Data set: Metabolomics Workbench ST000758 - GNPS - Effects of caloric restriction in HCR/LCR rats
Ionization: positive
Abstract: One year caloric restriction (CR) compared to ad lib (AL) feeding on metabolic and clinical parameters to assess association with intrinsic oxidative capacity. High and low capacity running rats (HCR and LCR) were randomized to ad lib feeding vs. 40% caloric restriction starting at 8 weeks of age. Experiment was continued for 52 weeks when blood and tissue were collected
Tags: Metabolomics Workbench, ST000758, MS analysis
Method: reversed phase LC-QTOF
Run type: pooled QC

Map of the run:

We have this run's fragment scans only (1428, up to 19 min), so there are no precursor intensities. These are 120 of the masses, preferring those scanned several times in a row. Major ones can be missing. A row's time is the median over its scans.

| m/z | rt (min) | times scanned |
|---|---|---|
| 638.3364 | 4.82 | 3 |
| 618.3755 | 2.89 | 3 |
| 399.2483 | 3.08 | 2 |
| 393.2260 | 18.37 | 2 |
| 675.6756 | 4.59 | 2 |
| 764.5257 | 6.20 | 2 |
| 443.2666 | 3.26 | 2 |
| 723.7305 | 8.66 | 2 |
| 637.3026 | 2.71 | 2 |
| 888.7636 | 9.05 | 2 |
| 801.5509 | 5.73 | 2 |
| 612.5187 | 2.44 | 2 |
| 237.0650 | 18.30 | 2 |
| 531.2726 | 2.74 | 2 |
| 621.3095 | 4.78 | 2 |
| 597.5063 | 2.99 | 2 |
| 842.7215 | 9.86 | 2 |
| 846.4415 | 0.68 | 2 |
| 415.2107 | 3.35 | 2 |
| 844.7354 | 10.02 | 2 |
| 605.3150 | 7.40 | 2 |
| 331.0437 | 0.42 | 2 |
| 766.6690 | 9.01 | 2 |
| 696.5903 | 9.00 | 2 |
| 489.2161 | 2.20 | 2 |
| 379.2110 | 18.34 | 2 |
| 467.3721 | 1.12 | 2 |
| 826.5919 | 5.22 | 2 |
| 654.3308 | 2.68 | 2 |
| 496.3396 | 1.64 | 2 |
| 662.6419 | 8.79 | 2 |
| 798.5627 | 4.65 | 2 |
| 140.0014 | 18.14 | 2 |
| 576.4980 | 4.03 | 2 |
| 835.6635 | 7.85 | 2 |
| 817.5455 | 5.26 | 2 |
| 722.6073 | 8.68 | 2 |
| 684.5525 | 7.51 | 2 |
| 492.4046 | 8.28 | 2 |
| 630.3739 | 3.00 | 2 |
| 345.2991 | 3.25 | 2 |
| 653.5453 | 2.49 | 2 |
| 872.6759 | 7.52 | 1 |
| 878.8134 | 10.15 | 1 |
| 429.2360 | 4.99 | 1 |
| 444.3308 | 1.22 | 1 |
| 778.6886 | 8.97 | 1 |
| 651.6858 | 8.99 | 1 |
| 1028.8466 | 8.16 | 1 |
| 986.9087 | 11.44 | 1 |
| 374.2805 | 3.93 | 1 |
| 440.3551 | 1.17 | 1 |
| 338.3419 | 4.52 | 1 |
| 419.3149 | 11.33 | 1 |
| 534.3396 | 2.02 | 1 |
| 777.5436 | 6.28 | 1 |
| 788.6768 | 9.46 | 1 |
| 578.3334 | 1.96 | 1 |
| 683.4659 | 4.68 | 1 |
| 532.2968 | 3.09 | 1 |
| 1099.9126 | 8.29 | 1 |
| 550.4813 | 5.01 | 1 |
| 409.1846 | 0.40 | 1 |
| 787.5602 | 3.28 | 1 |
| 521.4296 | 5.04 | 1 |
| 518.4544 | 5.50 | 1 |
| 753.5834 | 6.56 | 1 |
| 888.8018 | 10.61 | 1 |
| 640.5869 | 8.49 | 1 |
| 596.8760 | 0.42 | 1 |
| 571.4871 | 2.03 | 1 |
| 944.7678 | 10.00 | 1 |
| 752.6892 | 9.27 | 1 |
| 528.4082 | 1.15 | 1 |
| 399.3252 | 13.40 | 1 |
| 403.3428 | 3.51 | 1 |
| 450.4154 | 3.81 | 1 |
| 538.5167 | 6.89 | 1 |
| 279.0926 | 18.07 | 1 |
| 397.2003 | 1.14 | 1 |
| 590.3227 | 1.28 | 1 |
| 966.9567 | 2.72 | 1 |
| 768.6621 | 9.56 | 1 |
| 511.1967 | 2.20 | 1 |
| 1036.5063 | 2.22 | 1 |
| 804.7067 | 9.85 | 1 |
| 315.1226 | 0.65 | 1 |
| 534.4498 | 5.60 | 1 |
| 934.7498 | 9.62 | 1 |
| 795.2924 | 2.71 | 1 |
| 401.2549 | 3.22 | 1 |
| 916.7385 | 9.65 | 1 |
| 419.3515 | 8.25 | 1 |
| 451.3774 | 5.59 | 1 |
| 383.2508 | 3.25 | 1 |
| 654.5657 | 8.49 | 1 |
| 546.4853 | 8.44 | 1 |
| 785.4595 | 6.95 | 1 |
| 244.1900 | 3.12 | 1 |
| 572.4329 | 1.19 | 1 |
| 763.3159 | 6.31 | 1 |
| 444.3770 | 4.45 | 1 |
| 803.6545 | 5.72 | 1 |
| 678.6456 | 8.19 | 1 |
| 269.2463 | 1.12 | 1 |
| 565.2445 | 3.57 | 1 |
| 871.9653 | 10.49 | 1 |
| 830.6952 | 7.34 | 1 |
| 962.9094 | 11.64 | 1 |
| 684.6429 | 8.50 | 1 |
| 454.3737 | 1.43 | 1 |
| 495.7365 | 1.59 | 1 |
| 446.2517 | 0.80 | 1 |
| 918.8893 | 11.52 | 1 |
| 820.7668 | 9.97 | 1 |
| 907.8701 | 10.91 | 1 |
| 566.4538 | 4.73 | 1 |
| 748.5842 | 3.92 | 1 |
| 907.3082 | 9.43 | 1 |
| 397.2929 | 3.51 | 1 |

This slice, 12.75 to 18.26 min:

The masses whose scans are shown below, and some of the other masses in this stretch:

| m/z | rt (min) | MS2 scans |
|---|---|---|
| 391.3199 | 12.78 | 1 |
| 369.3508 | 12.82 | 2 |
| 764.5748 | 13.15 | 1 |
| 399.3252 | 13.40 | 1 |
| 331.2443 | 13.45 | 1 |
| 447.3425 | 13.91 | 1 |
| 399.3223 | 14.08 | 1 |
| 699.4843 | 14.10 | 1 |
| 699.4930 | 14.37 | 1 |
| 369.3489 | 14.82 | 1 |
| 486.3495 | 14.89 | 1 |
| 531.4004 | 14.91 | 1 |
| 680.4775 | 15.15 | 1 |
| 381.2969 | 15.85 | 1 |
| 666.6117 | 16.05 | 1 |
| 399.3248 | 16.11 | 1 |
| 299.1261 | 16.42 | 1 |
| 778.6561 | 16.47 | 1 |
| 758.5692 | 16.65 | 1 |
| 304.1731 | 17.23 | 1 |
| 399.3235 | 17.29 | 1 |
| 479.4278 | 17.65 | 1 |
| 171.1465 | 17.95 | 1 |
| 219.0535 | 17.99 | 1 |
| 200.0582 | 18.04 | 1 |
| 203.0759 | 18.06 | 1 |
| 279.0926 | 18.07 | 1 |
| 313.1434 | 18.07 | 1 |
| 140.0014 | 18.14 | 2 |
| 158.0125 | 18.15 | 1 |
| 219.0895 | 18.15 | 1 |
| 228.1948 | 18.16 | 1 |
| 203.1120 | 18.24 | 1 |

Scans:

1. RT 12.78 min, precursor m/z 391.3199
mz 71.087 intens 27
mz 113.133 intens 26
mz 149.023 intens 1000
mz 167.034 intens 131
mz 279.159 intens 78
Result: Ion C25H43O3+, likely [M+H]+ of C25H42O3; structure open.

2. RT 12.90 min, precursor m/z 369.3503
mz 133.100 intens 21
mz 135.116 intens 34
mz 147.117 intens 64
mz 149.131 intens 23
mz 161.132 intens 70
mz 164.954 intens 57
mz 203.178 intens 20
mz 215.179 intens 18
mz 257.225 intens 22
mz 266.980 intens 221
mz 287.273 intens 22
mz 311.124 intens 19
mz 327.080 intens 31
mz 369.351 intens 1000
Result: Best ion formula, uncertain: C27H45+. The call may need more than this one scan.

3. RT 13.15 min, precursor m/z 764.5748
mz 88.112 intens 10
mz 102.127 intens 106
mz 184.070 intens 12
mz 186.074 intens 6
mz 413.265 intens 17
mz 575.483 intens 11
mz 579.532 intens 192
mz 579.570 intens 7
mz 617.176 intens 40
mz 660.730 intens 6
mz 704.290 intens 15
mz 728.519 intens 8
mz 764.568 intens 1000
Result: Fragments with one fitting formula: 102.127 C6H16N+, 88.112 C5H14N+.

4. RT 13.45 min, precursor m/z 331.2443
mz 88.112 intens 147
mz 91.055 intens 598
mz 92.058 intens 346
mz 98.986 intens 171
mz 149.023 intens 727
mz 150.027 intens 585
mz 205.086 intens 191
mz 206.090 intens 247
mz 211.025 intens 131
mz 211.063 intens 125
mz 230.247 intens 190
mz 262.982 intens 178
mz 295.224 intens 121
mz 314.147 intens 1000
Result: Losses from the precursor: 2 H2O to 295.224. Fragments with one fitting formula: 91.055 C7H7+, 88.112 C5H14N+. Possible markers: 91.055 (benzyl or tropylium).

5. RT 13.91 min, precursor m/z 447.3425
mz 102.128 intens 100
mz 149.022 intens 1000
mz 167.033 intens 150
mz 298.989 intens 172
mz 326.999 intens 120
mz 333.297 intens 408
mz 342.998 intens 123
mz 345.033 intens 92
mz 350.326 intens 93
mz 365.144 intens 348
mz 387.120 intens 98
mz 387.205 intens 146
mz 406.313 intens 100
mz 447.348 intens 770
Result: Fragments with one fitting formula: 102.128 C6H16N+.

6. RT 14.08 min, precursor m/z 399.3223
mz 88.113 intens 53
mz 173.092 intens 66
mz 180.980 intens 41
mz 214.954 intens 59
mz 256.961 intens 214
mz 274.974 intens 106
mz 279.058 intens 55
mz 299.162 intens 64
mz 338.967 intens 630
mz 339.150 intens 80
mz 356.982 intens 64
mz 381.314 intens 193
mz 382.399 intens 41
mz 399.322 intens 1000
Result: Losses from the precursor: H2O to 381.314. Fragments with one fitting formula: 88.113 C5H14N+.

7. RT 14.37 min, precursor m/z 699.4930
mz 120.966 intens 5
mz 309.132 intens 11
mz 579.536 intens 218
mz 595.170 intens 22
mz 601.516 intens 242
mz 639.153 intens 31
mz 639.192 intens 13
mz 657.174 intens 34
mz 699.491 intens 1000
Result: Ion C37H73NaO8P+, likely [M+Na]+ of C37H73O8P; structure open. Class: Glycerophospholipids.
Peaks: m/z 579.536 C35H72NaO4+ (C2HO4P lost); m/z 601.516 C37H70NaO4+ (H3PO4 lost); m/z 699.491 precursor

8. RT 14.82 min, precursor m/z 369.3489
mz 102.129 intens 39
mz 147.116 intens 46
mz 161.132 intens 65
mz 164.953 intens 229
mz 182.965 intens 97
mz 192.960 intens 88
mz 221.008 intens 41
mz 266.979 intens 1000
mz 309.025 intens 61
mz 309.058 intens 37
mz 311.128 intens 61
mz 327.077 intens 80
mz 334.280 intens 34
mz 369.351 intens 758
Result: Best ion formula, uncertain: C27H45+. The call may need more than this one scan.

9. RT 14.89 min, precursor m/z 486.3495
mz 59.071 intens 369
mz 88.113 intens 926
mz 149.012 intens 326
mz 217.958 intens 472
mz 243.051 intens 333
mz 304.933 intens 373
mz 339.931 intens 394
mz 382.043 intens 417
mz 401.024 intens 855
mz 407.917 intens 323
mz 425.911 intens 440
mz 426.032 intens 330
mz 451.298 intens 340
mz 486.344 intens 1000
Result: Fragments with one fitting formula: 88.113 C5H14N+.

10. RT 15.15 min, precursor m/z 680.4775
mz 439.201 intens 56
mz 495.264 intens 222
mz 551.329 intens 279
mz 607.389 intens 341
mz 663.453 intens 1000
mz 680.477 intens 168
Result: Likely Tris(2,4-di-tert-butylphenyl)phosphate, CC(C)(C)c1ccc(OP(=O)(Oc2ccc(C(C)(C)C)cc2C(C)(C)C)Oc2ccc(C(C)(C)C)cc2C(C)(C)C)c(C(C)(C)C)c1 or a close isomer (C42H63O4P, [M+NH4]+). Class: Organic phosphoric acids and derivatives.
Peaks: m/z 439.201 C26H32O4P+; m/z 495.264 C30H40O4P+ (C12H27N lost); m/z 551.329 C34H48O4P+ (C8H19N lost); m/z 607.389 C38H56O4P+ (C4H11N lost); m/z 663.453 C42H64O4P+ (NH3 lost); m/z 680.477 precursor
Structure candidates for C42H63O4P [M+NH4]+, most likely first: Tris(2,4-di-tert-butylphenyl)phosphate, CC(C)(C)c1ccc(OP(=O)(Oc2ccc(C(C)(C)C)cc2C(C)(C)C)Oc2ccc(C(C)(C)C)cc2C(C)(C)C)c(C(C)(C)C)c1 0.36; tris(3,5-ditert-butylphenyl) phosphate, CC(C)(C)c1cc(OP(=O)(Oc2cc(C(C)(C)C)cc(C(C)(C)C)c2)Oc2cc(C(C)(C)C)cc(C(C)(C)C)c2)cc(C(C)(C)C)c1 0.04; other 0.60

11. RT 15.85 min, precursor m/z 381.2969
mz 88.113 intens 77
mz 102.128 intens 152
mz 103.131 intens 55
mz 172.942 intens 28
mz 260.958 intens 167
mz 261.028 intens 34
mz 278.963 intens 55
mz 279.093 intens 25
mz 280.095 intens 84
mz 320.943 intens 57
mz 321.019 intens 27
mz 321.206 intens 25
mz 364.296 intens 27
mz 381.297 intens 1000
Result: Fragments with one fitting formula: 102.128 C6H16N+, 88.113 C5H14N+.

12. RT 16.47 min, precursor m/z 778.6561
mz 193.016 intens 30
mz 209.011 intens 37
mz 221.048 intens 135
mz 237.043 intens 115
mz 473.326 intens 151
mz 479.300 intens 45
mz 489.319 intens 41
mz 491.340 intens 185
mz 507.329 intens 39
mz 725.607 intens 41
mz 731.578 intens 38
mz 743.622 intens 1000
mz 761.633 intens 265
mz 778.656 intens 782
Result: Losses from the precursor: NH3 to 761.633, H2O + NH3 to 743.622.

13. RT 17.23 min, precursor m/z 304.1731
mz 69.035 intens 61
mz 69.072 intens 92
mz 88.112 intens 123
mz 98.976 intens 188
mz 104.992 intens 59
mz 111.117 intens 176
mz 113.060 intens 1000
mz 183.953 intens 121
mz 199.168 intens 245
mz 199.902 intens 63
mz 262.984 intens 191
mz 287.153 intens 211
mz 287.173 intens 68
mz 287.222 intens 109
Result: Fragments with one fitting formula: 111.117 C8H15+, 88.112 C5H14N+. Tentative formulas, best first: C14H26NO6+, score 0.08.

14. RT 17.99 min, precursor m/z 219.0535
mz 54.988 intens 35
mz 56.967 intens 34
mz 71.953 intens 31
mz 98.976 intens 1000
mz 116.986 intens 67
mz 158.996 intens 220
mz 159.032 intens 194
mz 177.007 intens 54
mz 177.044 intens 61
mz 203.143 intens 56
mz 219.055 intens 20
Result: Likely metal adduct ion.

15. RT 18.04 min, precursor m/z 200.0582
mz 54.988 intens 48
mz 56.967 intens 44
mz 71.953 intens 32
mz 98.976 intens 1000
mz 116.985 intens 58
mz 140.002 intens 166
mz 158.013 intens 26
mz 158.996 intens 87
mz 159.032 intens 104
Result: Probably not a sample metabolite as such: calcium adduct ion, CaC7H14NO3+.

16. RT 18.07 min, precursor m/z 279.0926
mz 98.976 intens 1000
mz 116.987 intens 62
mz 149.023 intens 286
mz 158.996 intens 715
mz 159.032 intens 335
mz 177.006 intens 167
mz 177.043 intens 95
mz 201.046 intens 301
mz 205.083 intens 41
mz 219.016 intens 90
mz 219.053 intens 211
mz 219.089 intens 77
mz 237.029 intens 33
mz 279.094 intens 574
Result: Composition C18H16OP+; not identified further. Some main peaks are unassigned, so the spectrum may be mixed.

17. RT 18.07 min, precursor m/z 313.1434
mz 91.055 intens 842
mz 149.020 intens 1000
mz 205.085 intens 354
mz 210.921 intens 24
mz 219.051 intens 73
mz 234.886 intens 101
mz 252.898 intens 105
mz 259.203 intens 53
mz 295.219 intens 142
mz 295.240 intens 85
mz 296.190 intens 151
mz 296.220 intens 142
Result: Composition C19H21O4+; not identified further. This scan alone may not settle the call.

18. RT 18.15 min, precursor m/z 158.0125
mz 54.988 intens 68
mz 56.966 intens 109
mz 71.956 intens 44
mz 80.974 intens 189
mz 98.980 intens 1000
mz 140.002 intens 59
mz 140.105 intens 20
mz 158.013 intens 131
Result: Likely inorganic or metal-containing ion.

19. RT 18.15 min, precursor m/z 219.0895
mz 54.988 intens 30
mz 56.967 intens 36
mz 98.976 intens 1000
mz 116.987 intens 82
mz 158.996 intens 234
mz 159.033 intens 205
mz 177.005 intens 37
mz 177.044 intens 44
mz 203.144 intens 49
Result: Likely metal adduct ion.

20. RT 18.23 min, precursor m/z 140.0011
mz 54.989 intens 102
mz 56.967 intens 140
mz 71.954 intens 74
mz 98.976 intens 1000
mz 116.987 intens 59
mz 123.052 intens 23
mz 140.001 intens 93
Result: Likely inorganic or metal-containing ion.

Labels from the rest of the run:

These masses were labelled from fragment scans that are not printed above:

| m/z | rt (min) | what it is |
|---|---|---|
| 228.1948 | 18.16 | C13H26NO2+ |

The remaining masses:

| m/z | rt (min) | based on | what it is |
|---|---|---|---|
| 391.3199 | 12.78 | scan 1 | probably C25H42O3 [M+H]+ |
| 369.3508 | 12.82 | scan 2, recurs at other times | tentatively C27H45+ (perhaps background, or a peak's tail) |
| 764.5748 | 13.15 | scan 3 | unassigned |
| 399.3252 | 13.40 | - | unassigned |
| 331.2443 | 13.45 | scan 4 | unassigned |
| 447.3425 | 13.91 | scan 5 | unassigned |
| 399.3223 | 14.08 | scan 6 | unassigned |
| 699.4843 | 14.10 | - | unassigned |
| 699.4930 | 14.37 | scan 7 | probably C37H73O8P [M+Na]+ |
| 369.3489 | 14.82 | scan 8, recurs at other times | tentatively C27H45+ (perhaps background, or a peak's tail) |
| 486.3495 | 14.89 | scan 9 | unassigned |
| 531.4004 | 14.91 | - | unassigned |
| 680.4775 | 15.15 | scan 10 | likely Tris(2,4-di-tert-butylphenyl)phosphate or an isomer, C42H63O4P [M+NH4]+, usually a lab contaminant |
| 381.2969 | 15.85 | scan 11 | unassigned |
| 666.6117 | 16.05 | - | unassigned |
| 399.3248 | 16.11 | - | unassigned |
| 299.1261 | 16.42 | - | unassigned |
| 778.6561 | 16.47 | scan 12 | unassigned |
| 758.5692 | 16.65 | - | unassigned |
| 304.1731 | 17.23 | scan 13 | unassigned |
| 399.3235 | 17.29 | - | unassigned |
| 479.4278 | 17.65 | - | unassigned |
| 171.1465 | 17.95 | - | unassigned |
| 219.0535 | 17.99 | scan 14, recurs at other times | probably a metal adduct ion (perhaps background, or a peak's tail) |
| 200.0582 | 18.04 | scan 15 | probably a calcium adduct ion |
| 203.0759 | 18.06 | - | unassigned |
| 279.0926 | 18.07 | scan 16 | probably C18H16OP+ (the spectrum may be mixed) |
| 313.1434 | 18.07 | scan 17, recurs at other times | probably C19H21O4+ (perhaps background, or a peak's tail) |
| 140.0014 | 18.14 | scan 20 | probably an inorganic or metal-containing ion |
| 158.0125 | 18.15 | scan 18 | probably an inorganic or metal-containing ion |
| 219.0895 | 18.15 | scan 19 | probably a metal adduct ion |
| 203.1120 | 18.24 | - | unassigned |